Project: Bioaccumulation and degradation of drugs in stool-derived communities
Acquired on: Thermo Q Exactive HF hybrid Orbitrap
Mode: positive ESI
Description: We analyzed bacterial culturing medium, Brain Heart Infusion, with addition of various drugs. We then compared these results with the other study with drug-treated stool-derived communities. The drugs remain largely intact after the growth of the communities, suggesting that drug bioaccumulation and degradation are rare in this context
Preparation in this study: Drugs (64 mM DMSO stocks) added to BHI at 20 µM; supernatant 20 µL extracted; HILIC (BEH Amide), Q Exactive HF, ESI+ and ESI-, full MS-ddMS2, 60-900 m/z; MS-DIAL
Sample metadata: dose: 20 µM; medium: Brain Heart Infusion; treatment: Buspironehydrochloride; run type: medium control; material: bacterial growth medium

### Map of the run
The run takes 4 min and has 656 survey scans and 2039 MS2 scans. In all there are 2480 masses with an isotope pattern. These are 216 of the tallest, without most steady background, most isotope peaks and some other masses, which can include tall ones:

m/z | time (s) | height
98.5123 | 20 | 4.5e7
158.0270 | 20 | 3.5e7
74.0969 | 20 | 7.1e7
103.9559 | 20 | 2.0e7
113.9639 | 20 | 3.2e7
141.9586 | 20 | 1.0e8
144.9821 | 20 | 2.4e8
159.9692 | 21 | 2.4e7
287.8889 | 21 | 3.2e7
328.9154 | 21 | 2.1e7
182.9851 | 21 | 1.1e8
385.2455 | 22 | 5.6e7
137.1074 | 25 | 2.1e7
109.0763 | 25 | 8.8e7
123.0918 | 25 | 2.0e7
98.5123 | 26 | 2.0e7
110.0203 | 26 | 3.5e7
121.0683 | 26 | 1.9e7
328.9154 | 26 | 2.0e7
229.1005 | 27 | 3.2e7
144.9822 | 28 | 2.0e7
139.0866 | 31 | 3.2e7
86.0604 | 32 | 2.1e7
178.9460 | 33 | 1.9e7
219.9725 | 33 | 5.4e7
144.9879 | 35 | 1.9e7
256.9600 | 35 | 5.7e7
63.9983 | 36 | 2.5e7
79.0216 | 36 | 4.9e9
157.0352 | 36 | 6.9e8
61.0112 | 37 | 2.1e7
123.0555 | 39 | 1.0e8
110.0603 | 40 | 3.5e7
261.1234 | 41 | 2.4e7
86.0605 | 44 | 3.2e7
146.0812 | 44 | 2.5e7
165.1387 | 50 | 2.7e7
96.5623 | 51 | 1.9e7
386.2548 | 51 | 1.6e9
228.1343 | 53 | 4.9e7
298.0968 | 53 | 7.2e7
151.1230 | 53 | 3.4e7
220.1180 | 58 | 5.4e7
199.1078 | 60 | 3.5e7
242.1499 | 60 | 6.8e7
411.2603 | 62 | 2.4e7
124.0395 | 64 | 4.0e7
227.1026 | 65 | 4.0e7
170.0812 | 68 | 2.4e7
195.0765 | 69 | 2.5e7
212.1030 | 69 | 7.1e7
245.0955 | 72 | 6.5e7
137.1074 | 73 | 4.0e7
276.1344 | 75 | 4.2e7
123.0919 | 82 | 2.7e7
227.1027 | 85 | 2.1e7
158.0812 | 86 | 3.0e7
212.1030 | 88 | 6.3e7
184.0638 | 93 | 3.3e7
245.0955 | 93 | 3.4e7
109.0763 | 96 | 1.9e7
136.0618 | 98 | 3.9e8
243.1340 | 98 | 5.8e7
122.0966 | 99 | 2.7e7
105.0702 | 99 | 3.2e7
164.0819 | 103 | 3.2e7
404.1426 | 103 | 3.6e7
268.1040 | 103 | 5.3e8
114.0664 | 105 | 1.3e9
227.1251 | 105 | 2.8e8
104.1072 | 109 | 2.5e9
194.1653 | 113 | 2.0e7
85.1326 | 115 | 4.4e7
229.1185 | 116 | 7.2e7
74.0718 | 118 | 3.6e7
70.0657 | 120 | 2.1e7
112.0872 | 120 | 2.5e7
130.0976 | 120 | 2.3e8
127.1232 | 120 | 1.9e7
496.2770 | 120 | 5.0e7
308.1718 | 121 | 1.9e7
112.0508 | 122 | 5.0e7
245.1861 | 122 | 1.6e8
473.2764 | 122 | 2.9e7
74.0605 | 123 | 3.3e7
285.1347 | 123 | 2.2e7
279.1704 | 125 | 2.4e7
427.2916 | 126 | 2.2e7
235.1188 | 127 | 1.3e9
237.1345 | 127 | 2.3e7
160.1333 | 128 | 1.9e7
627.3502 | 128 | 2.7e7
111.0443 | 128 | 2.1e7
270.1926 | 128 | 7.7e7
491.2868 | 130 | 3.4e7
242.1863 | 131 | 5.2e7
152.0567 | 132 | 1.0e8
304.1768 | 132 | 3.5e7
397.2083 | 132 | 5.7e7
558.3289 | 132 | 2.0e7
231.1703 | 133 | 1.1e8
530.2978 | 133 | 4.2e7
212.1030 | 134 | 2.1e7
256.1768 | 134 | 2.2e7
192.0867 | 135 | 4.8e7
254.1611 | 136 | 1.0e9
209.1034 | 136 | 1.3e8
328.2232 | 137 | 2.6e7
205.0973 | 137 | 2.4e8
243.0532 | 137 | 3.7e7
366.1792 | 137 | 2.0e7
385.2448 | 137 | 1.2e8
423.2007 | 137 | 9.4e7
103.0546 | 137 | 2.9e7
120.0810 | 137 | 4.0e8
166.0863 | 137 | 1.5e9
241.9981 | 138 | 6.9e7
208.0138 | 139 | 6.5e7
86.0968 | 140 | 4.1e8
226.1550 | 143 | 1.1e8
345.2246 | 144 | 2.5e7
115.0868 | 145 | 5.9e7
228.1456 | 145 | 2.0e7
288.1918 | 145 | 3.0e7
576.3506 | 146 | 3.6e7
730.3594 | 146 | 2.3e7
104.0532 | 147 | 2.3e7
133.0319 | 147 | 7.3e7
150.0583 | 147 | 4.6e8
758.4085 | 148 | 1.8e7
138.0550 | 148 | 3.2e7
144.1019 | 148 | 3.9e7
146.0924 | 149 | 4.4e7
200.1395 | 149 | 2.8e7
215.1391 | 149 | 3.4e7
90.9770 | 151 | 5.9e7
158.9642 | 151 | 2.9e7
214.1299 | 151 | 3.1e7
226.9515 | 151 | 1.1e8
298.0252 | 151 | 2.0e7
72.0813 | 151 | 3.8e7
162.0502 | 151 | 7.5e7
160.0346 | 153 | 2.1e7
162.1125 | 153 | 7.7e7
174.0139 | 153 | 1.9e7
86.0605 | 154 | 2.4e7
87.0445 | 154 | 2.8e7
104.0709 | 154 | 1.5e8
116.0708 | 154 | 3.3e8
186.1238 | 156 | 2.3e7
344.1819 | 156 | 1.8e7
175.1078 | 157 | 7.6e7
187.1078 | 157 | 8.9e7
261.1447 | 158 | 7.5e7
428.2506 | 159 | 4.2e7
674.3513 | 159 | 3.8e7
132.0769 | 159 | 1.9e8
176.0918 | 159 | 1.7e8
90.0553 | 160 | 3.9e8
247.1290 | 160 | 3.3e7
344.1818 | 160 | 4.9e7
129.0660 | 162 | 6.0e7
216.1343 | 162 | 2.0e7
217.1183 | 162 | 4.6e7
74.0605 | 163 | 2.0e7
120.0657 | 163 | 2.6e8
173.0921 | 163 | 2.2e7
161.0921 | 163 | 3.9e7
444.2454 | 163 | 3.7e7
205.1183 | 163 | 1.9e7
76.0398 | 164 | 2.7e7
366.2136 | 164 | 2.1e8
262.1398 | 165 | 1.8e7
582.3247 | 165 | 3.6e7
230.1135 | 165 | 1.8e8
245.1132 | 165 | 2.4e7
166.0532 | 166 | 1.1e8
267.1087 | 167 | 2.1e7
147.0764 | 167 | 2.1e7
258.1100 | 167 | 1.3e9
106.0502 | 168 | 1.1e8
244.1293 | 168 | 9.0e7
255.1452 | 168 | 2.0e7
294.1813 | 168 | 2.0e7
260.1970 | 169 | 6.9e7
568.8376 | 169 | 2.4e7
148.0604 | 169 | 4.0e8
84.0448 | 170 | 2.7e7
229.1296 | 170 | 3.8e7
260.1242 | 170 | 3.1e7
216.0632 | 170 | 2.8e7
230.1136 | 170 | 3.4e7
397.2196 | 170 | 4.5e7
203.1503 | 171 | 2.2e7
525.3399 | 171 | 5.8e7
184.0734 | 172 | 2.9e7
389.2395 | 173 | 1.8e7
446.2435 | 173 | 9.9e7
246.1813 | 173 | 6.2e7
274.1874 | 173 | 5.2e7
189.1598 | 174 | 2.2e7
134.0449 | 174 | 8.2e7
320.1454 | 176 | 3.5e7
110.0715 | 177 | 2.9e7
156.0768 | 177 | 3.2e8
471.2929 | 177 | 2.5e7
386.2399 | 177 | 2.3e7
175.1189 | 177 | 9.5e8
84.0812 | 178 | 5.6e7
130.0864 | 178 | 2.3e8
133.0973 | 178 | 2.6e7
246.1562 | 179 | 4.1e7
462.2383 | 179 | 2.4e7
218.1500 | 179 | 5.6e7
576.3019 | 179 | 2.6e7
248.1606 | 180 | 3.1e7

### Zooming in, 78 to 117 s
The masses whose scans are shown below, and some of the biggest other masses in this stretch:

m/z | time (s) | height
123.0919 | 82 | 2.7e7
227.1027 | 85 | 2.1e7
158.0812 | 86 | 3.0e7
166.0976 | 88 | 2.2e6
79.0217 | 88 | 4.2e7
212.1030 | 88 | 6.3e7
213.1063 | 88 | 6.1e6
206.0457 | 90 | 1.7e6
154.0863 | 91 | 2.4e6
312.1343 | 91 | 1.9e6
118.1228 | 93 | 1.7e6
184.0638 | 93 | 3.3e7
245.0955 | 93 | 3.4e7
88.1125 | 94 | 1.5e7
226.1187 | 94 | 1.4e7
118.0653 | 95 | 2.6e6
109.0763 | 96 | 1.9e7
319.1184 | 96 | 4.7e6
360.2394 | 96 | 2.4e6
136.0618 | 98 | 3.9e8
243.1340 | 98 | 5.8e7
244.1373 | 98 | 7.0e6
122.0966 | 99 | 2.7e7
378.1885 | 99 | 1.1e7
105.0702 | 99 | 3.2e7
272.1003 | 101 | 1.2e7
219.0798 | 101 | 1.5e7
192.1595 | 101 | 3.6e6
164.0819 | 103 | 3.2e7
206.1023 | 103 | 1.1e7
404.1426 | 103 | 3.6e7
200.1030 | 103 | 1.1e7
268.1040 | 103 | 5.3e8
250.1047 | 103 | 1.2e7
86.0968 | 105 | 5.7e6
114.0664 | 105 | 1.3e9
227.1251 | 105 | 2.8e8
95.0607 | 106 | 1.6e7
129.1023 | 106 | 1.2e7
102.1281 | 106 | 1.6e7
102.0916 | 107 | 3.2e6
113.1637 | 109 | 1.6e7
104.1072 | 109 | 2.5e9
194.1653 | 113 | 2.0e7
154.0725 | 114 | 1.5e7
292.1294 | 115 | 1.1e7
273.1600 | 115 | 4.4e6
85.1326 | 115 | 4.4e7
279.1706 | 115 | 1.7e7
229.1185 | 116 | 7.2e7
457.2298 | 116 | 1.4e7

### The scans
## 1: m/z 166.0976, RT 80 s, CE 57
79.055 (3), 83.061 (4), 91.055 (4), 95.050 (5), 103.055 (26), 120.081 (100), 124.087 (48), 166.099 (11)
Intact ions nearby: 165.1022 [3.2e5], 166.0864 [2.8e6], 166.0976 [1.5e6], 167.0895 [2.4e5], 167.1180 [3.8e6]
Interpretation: C8H12N3O+; most likely C8H11N3O as [M+H]+. No structure assigned. The spectrum may be mixed.

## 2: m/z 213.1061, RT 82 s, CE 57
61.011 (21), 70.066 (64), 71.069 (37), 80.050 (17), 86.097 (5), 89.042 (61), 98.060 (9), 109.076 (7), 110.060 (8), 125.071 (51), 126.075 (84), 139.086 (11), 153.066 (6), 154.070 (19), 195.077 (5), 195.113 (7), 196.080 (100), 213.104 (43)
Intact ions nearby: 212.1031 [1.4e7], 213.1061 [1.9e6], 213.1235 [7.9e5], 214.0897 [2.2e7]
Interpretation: Composition C9H14N3O3+; not identified further. What was isolated is the M+1 isotope of that ion.

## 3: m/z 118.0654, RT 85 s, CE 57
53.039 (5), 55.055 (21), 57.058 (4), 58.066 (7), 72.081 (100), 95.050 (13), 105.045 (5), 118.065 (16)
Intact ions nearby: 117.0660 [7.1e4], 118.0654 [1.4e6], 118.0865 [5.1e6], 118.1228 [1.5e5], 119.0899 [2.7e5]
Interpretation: Composition C8H8N+; not identified further. A better scan would help confirm this. Some main peaks are unassigned, so the spectrum may be mixed. The spectrum may be mixed.

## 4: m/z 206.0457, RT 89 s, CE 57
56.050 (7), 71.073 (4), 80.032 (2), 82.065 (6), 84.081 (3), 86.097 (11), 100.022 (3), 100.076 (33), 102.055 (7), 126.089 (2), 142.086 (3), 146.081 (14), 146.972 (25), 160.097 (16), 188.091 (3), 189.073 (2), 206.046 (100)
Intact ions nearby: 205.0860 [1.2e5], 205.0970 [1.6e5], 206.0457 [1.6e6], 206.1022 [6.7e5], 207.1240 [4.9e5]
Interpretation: [M+Na]+ of C5H13NO4S, probably choline sulfate, C[N+](C)(C)CCOS(=O)(=O)[O-]. Class: Organic sulfuric acids and derivatives.
Chance of each structure for C5H13NO4S [M+Na]+: choline sulfate, C[N+](C)(C)CCOS(=O)(=O)[O-], p=72%; not listed, p=28%
Annotated peaks: m/z 206.046 C5H13NNaO4S+ precursor; m/z 146.972 C2H4NaO4S+ (loss of C3H9N); m/z 126.089 C5H13NNaO+ (*OCC[N+](C)(C)C); m/z 102.055 C4H8NO2+; m/z 100.076 C5H10NO+; m/z 100.022 C4H6NS+; m/z 86.097 C5H12N+; m/z 84.081 C5H10N+; m/z 82.065 C5H8N+; m/z 56.050 C3H6N+

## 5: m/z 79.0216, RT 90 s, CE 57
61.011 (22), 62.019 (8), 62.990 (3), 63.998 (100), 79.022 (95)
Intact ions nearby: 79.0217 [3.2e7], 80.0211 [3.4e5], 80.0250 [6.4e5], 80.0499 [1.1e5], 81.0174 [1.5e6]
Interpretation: C2H6OS, seen as [M+H]+; assigned to Dimethyl sulfoxide, C[S+](C)[O-].
Chance of each structure for C2H6OS [M+H]+: Dimethyl sulfoxide, C[S+](C)[O-], p=90%; not listed, p=10%
Annotated peaks: m/z 79.022 C2H7OS+ precursor; m/z 61.011 C2H5S+ (loss of H2O)

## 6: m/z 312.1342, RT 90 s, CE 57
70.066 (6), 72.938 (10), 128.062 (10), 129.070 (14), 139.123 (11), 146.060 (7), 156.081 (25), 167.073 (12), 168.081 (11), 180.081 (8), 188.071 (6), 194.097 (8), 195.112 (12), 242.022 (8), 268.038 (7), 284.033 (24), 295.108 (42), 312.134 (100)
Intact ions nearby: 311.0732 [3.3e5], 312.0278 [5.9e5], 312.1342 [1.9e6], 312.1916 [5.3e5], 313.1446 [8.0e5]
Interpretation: Tentative composition C17H18N3O3+. The call may need more than this one scan.
Annotated peaks: m/z 312.134 C17H18N3O3+ precursor; m/z 295.108 C17H15N2O3+ (loss of NH3); m/z 194.097 C14H12N+; m/z 188.071 C11H10NO2+; m/z 180.081 C13H10N+; m/z 168.081 C12H10N+; m/z 167.073 C12H9N+•; m/z 156.081 C11H10N+; m/z 146.060 C9H8NO+; m/z 129.070 C10H9+; m/z 128.062 C10H8+•; m/z 70.066 C4H8N+

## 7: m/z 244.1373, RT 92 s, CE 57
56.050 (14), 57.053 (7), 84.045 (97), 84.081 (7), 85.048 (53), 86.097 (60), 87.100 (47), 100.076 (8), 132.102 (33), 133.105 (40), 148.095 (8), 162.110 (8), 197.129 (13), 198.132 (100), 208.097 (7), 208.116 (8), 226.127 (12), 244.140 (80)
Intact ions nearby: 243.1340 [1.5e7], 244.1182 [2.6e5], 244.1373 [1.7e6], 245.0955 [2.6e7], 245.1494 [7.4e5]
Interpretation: Composition C11H19N2O4+; not identified further. What was isolated is the M+1 isotope of that ion.

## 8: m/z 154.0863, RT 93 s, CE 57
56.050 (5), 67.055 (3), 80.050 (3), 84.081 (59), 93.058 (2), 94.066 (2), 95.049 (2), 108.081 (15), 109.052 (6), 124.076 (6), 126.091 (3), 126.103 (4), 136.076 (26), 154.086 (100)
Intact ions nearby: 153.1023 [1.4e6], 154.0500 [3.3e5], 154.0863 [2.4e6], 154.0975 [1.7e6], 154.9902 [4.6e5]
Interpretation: C8H12NO2+; most likely C8H11NO2 as [M+H]+. No structure assigned. The spectrum may be mixed.
Annotated peaks: m/z 154.086 C8H12NO2+ precursor; m/z 136.076 C8H10NO+ (loss of H2O); m/z 126.091 C7H12NO+ (loss of CO); m/z 124.076 C7H10NO+ (loss of CH2O); m/z 108.081 C7H10N+ (loss of CH2O2); m/z 84.081 C5H10N+ (loss of C3H2O2); m/z 80.050 C5H6N+ (loss of C3H6O2); m/z 67.055 C5H7+ (loss of C3H5NO2); m/z 56.050 C3H6N+ (loss of C5H6O2)

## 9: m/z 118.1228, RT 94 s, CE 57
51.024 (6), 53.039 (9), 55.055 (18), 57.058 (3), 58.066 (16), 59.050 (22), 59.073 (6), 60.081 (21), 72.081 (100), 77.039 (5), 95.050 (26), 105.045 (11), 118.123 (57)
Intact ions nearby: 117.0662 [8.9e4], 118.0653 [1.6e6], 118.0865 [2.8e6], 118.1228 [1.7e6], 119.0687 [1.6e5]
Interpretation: Composition C6H16NO+; not identified further. Class: Organonitrogen compounds.
Annotated peaks: m/z 118.123 C6H16NO+ precursor; m/z 72.081 C4H10N+ (loss of C2H6O); m/z 60.081 C3H10N+ (loss of C3H6O); m/z 59.050 C3H7O+ (loss of C3H9N); m/z 58.066 C3H8N+ (loss of C3H8O); m/z 55.055 C4H7+; m/z 53.039 C4H5+

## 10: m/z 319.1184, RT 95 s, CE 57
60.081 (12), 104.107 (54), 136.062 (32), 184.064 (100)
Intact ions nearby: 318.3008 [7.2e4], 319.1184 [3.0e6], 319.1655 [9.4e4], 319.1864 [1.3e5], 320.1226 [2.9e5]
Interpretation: Small ions: 136.062 C5H6N5+, 104.107 C5H14NO+, 60.081 C3H10N+. Formula candidates: C10H19N6O4S+ 0.12.

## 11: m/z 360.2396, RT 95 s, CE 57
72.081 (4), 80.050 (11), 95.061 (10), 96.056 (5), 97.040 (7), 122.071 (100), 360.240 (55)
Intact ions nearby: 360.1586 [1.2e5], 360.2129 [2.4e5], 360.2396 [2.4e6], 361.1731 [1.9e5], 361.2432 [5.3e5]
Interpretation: C19H30N5O2+; most likely C19H29N5O2 as [M+H]+. No structure assigned.
Chance of each structure for C19H29N5O2 [M+H]+: O=C1CC2(CCCC2)CC(=O)N1CCCCNCCNc1ncccn1, p=45%; Gepirone, CC1(C)CC(=O)N(CCCCN2CCN(c3ncccn3)CC2)C(=O)C1, p=41%; not listed, p=14%
Annotated peaks: m/z 360.240 C19H30N5O2+ precursor; m/z 122.071 C6H8N3+; m/z 97.040 C4H5N2O+; m/z 96.056 C4H6N3+; m/z 95.061 C5H7N2+; m/z 80.050 C5H6N+; m/z 72.081 C4H10N+

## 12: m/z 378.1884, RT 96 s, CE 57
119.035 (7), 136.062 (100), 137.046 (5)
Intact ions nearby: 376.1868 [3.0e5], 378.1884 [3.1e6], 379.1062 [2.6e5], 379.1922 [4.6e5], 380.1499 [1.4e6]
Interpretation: Small ions: 137.046 C5H5N4O+, 136.062 C5H6N5+, 119.035 C5H3N4+. Formula candidates: C16H24N7O4+ 0.22.

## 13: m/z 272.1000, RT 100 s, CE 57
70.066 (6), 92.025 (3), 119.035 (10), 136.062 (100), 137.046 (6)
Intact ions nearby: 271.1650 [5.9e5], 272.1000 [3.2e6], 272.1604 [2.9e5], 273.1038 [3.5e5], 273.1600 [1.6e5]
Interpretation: Small ions: 137.046 C5H5N4O+, 136.062 C5H6N5+, 119.035 C5H3N4+, 70.066 C4H8N+. Formula candidates: C10H18N5S2+ 0.21.

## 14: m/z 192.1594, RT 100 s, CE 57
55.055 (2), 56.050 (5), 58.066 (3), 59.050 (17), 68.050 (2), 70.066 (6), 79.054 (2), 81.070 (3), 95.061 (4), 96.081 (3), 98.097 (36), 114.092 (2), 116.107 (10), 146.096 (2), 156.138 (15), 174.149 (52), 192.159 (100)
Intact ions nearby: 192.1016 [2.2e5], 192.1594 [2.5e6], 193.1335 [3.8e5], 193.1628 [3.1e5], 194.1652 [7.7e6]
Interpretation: C9H21NO3, seen as [M+H]+. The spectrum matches Triisopropanolamine, C(C(C)O)N(CC(C)O)CC(C)O (MSI level 2).
Annotated peaks: m/z 192.159 C9H22NO3+ precursor; m/z 174.149 C9H20NO2+ (loss of H2O); m/z 156.138 C9H18NO+ (loss of 2 H2O); m/z 116.107 C6H14NO+ (loss of C3H8O2); m/z 114.092 C6H12NO+; m/z 98.097 C6H12N+; m/z 96.081 C6H10N+; m/z 81.070 C6H9+; m/z 79.054 C6H7+; m/z 70.066 C4H8N+; m/z 68.050 C4H6N+; m/z 59.050 C3H7O+; m/z 58.066 C3H8N+; m/z 56.050 C3H6N+; m/z 55.055 C4H7+

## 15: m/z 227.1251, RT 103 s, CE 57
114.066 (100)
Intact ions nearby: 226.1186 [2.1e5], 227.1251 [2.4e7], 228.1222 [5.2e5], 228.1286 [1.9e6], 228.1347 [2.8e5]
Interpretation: Composition C8H15N6O2+; not identified further.
Annotated peaks: m/z 114.066 C4H8N3O+

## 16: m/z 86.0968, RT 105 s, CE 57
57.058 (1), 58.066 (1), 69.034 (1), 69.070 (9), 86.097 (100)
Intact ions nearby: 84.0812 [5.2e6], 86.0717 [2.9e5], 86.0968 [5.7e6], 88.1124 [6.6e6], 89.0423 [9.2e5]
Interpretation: Composition C5H12N+; not identified further.
Annotated peaks: m/z 86.097 C5H12N+ precursor; m/z 69.070 C5H9+ (loss of NH3); m/z 58.066 C3H8N+ (loss of C2H4)

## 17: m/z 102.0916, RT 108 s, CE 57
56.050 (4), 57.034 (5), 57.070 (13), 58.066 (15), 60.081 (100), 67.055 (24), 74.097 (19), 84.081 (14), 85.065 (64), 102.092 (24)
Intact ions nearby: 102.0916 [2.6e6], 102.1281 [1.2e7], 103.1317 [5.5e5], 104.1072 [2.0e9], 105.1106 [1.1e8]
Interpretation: Composition C5H12NO+; not identified further.
Annotated peaks: m/z 102.092 C5H12NO+ precursor; m/z 85.065 C5H9O+ (loss of NH3); m/z 84.081 C5H10N+ (loss of H2O); m/z 74.097 C4H12N+ (loss of CO); m/z 67.055 C5H7+ (loss of H2O + NH3); m/z 60.081 C3H10N+ (loss of C2H2O); m/z 58.066 C3H8N+ (loss of C2H4O); m/z 57.070 C4H9+ (loss of CH3NO); m/z 57.034 C3H5O+ (loss of C2H7N); m/z 56.050 C3H6N+ (loss of C2H6O)

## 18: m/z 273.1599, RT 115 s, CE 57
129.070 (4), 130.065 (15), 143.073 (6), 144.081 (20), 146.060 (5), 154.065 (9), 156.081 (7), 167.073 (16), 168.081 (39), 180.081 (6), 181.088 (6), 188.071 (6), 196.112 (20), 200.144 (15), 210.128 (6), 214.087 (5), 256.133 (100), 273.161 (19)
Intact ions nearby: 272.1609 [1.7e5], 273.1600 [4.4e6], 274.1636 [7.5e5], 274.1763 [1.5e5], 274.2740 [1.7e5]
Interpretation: C16H21N2O2+; most likely C16H20N2O2 as [M+H]+. No structure assigned.
Chance of each structure for C16H20N2O2 [M+H]+: CC(C)CC1NC(C(=O)O)Cc2c1[nH]c1ccccc21, p=25%; CCCCC1NC(C(=O)O)Cc2c1[nH]c1ccccc21, p=6%; CC(C)=CCc1[nH]c2ccccc2c1CC(N)C(=O)O, p=4%; not listed, p=65%
Annotated peaks: m/z 273.161 C16H21N2O2+ precursor; m/z 256.133 C16H18NO2+ (loss of NH3); m/z 214.087 C13H12NO2+ (loss of C3H9N); m/z 210.128 C15H16N+ (loss of CH5NO2); m/z 200.144 C14H18N+ (loss of C2H3NO2); m/z 196.112 C14H14N+ (loss of C2H7NO2); m/z 188.071 C11H10NO2+ (loss of C5H11N); m/z 180.081 C13H10N+; m/z 168.081 C12H10N+; m/z 167.073 C12H9N+•; m/z 156.081 C11H10N+; m/z 154.065 C11H8N+; m/z 146.060 C9H8NO+; m/z 144.081 C10H10N+; m/z 130.065 C9H8N+; m/z 129.070 C10H9+

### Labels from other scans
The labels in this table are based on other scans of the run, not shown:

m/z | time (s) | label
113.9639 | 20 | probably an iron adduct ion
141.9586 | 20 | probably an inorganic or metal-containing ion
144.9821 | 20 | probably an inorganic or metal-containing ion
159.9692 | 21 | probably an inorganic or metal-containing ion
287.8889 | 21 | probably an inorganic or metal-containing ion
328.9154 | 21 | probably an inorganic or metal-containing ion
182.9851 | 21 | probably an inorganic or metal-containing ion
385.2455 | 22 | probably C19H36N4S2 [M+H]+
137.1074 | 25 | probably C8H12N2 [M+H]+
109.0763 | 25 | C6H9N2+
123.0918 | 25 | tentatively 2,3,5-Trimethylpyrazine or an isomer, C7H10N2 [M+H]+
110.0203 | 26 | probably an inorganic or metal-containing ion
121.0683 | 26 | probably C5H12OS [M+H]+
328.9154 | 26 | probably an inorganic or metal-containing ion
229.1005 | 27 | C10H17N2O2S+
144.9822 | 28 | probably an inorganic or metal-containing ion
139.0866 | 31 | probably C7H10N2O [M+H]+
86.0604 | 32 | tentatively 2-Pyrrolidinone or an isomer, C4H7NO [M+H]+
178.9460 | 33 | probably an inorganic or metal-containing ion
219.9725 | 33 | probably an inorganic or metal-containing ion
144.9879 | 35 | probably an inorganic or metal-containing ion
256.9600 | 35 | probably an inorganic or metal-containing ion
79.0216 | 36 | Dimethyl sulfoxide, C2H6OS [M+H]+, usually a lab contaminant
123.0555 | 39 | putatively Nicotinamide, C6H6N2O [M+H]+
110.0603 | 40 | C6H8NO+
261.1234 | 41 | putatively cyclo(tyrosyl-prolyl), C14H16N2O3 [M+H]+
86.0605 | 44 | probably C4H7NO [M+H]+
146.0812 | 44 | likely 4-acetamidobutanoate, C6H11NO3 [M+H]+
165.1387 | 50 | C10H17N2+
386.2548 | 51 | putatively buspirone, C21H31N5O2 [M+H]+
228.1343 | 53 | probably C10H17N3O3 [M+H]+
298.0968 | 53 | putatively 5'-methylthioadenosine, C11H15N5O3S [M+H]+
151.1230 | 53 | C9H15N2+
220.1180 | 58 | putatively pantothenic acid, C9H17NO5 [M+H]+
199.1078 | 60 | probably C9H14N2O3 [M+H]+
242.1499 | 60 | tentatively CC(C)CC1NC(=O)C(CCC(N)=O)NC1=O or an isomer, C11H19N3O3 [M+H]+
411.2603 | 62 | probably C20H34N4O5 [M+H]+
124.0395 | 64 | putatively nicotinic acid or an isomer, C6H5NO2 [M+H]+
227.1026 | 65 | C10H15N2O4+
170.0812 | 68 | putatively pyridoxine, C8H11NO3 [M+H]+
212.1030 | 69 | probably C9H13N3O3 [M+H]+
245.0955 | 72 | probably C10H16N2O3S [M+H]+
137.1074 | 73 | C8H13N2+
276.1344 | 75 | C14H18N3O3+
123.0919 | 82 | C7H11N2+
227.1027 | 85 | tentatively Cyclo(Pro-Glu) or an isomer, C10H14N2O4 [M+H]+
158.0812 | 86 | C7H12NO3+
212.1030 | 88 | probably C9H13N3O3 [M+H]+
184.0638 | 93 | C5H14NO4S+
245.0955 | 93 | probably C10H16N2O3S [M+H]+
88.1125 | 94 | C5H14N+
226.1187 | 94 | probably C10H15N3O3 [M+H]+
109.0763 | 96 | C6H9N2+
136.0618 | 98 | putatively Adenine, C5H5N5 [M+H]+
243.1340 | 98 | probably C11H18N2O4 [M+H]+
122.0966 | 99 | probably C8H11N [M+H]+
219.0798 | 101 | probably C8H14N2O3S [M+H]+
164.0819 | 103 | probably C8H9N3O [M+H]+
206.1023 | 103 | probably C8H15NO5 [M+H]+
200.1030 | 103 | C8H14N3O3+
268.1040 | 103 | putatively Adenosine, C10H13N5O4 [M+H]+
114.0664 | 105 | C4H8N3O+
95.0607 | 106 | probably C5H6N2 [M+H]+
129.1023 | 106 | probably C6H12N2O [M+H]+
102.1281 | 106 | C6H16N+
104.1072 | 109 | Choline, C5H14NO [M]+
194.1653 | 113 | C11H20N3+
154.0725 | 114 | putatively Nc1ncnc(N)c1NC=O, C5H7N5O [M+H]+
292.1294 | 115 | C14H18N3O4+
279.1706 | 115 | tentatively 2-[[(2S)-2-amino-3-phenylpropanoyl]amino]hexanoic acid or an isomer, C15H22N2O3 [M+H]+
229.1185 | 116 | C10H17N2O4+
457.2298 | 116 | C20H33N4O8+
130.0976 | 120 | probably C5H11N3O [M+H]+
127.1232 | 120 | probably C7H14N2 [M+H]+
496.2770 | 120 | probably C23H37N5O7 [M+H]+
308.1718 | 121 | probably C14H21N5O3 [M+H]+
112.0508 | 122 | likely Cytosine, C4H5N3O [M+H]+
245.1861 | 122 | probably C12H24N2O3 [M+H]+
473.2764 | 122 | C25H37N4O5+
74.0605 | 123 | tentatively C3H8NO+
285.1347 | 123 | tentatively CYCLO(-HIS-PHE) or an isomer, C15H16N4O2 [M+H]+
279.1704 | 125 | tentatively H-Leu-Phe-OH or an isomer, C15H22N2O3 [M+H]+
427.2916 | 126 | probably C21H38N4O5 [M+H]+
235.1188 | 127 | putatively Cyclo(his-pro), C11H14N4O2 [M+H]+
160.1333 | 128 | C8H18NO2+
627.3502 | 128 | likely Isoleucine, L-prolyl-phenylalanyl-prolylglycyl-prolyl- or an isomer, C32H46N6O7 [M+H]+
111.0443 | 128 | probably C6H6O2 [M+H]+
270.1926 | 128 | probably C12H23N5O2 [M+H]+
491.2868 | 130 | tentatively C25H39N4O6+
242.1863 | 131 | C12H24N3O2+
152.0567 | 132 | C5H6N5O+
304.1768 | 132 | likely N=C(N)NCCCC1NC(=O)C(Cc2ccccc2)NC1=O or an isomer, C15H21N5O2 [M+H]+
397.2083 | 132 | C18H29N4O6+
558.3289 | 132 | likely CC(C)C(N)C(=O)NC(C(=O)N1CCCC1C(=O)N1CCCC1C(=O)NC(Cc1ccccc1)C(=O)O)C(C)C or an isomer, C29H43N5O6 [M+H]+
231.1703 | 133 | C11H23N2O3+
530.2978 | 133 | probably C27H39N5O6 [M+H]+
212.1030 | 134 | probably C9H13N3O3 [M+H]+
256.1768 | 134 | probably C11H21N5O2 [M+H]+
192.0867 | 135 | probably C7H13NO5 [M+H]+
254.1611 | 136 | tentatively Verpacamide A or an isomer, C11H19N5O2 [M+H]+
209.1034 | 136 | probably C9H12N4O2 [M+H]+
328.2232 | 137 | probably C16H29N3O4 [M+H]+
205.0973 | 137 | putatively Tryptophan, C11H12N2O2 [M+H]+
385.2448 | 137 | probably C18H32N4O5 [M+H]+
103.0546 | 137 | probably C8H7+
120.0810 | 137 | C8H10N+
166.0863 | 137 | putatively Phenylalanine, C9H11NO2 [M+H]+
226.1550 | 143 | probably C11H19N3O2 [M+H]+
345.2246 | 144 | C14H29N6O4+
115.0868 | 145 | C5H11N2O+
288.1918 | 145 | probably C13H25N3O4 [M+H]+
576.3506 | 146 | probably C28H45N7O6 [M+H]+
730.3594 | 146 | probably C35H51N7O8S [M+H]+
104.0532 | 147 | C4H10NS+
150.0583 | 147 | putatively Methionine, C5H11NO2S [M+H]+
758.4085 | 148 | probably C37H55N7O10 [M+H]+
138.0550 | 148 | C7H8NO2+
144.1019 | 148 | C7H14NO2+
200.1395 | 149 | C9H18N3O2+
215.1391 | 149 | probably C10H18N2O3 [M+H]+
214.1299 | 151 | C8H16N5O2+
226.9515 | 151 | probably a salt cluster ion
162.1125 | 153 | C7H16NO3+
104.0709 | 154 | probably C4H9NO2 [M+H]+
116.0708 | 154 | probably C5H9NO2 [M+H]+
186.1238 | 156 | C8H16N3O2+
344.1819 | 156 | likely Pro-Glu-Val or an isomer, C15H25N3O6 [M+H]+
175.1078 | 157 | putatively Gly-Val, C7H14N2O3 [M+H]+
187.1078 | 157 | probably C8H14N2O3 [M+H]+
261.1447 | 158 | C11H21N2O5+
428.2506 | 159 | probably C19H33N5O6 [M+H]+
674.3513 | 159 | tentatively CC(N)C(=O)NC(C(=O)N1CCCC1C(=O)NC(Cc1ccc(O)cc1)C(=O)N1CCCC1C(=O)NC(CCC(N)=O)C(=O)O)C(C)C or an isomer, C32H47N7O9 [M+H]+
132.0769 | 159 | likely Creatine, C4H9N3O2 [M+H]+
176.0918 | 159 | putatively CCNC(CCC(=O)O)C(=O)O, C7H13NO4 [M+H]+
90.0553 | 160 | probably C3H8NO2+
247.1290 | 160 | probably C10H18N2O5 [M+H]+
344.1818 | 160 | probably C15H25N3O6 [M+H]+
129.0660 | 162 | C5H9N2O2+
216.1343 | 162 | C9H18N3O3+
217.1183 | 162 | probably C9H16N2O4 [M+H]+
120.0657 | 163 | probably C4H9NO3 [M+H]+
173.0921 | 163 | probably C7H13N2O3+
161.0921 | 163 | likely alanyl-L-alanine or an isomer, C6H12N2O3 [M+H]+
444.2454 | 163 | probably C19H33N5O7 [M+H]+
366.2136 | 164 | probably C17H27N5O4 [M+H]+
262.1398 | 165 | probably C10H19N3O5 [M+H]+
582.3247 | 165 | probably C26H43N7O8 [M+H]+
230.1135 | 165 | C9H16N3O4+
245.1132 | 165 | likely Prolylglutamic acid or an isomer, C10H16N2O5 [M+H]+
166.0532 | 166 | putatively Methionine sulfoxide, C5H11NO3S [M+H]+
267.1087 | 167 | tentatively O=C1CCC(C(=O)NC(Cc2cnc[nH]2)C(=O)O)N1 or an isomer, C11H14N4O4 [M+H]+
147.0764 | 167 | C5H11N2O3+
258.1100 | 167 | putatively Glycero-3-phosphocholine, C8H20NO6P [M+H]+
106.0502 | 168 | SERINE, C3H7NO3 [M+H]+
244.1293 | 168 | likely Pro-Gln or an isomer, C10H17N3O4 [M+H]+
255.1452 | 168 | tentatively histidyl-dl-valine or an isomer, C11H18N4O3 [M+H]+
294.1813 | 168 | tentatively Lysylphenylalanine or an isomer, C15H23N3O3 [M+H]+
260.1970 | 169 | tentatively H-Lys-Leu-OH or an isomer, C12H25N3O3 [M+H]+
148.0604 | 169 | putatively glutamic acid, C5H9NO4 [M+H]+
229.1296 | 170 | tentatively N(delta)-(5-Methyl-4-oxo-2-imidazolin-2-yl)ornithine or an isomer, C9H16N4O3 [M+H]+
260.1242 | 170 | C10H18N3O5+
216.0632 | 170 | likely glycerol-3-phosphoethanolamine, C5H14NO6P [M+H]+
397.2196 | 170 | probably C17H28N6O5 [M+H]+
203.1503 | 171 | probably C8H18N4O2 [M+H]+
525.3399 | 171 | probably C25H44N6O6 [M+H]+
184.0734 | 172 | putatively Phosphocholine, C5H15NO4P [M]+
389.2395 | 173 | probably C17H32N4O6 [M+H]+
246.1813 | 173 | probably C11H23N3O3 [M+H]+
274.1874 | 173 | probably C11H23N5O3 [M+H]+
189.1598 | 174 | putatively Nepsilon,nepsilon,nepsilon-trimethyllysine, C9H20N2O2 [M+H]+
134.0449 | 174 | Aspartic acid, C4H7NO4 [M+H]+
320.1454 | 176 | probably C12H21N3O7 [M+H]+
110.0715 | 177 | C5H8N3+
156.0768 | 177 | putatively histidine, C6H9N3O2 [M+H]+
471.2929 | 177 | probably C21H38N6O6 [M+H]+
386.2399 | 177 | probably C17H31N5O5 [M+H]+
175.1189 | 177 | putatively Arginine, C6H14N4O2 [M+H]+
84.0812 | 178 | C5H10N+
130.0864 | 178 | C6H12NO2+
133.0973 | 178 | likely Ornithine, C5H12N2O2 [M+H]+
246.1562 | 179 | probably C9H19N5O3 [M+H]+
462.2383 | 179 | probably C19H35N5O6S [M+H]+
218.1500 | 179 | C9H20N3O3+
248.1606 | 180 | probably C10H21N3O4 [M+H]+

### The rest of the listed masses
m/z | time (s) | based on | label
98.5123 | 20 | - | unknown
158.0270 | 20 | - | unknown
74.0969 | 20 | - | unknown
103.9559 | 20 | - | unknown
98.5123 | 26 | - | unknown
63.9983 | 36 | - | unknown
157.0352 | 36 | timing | probably [2M+H]+ of the molecule that gives 79.0216 (Dimethyl sulfoxide), usually a lab contaminant
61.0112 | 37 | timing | probably [M+H-H2O]+ of the molecule that gives 79.0216 (Dimethyl sulfoxide), usually a lab contaminant
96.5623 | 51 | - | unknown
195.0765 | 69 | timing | probably [M+H-NH3]+ of the molecule that gives 212.1030 (C9H13N3O3)
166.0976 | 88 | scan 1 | probably C8H11N3O [M+H]+ (the spectrum may be mixed)
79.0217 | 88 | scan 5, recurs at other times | Dimethyl sulfoxide, C2H6OS [M+H]+, usually a lab contaminant (perhaps background, or a peak's tail)
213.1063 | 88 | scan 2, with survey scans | probably an isotope peak of 212.1030
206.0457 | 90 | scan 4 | likely choline sulfate, C5H13NO4S [M+Na]+
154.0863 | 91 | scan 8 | probably C8H11NO2 [M+H]+ (the spectrum may be mixed)
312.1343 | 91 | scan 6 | tentatively C17H18N3O3+
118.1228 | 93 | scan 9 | C6H16NO+
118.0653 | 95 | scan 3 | probably C8H8N+ (the spectrum may be mixed)
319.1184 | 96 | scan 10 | unknown
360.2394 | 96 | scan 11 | probably C19H29N5O2 [M+H]+
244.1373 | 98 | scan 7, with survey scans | probably an isotope peak of 243.1340
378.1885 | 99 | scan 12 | unknown
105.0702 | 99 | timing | probably [M+H-NH3]+ of the molecule that gives 122.0966 (C8H11N)
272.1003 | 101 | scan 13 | unknown
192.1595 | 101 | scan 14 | putatively Triisopropanolamine, C9H21NO3 [M+H]+, usually a lab contaminant
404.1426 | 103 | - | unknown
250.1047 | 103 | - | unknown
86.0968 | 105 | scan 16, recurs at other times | C5H12N+ (perhaps background, or a peak's tail)
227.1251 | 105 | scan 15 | C8H15N6O2+
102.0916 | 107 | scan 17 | C5H12NO+
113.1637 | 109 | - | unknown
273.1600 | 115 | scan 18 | probably C16H20N2O2 [M+H]+
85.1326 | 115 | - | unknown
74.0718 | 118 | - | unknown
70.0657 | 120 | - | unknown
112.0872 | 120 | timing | probably [M+H-H2O]+ of the molecule that gives 130.0976 (C5H11N3O)
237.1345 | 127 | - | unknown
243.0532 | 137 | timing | probably [M+K]+ of the molecule that gives 205.0973 (putatively Tryptophan)
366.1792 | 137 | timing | probably [M+K]+ of the molecule that gives 328.2232 (C16H29N3O4)
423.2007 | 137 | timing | probably [M+K]+ of the molecule that gives 385.2448 (C18H32N4O5)
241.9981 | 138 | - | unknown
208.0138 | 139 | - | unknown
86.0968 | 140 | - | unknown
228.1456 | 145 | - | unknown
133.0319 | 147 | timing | probably [M+H-NH3]+ of the molecule that gives 150.0583 (putatively Methionine)
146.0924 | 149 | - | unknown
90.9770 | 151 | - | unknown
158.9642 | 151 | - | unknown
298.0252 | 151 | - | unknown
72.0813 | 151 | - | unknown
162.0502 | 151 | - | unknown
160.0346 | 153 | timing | probably [M+2Na-H]+ of the molecule that gives 116.0708 (C5H9NO2)
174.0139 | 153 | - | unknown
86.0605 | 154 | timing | probably [M+H-H2O]+ of the molecule that gives 104.0709 (C4H9NO2)
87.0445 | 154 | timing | probably [M+H-NH3]+ of the molecule that gives 104.0709 (C4H9NO2)
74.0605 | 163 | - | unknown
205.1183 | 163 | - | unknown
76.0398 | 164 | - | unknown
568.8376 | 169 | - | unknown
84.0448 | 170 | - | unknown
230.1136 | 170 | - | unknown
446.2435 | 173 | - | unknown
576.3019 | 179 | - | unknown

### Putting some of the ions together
- At 36 s, 3 masses probably come from one molecule, Dimethyl sulfoxide (C2H6OS), usually a lab contaminant: 79.0216 [M+H]+, 61.0112 [M+H-H2O]+ and 157.0352 [2M+H]+.
- At 69 s, 2 masses probably come from one molecule, C9H13N3O3: 212.1030 [M+H]+ and 195.0765 [M+H-NH3]+.
- At 99 s, 2 masses probably come from one molecule, C8H11N: 122.0966 [M+H]+ and 105.0702 [M+H-NH3]+.
- At 120 s, 2 masses probably come from one molecule, C5H11N3O: 130.0976 [M+H]+ and 112.0872 [M+H-H2O]+.
- At 137 s, 2 masses probably come from one molecule, C16H29N3O4: 328.2232 [M+H]+ and 366.1792 [M+K]+.
- At 137 s, 2 masses probably come from one molecule, putatively Tryptophan (C11H12N2O2): 205.0973 [M+H]+ and 243.0532 [M+K]+.
- At 137 s, 2 masses probably come from one molecule, C18H32N4O5: 385.2448 [M+H]+ and 423.2007 [M+K]+.
- At 147 s, 2 masses probably come from one molecule, putatively Methionine (C5H11NO2S): 150.0583 [M+H]+ and 133.0319 [M+H-NH3]+.
- At 154 s, 3 masses probably come from one molecule, C4H9NO2: 104.0709 [M+H]+, 86.0605 [M+H-H2O]+ and 87.0445 [M+H-NH3]+.
- At 154 s, 2 masses probably come from one molecule, C5H9NO2: 116.0708 [M+H]+ and 160.0346 [M+2Na-H]+.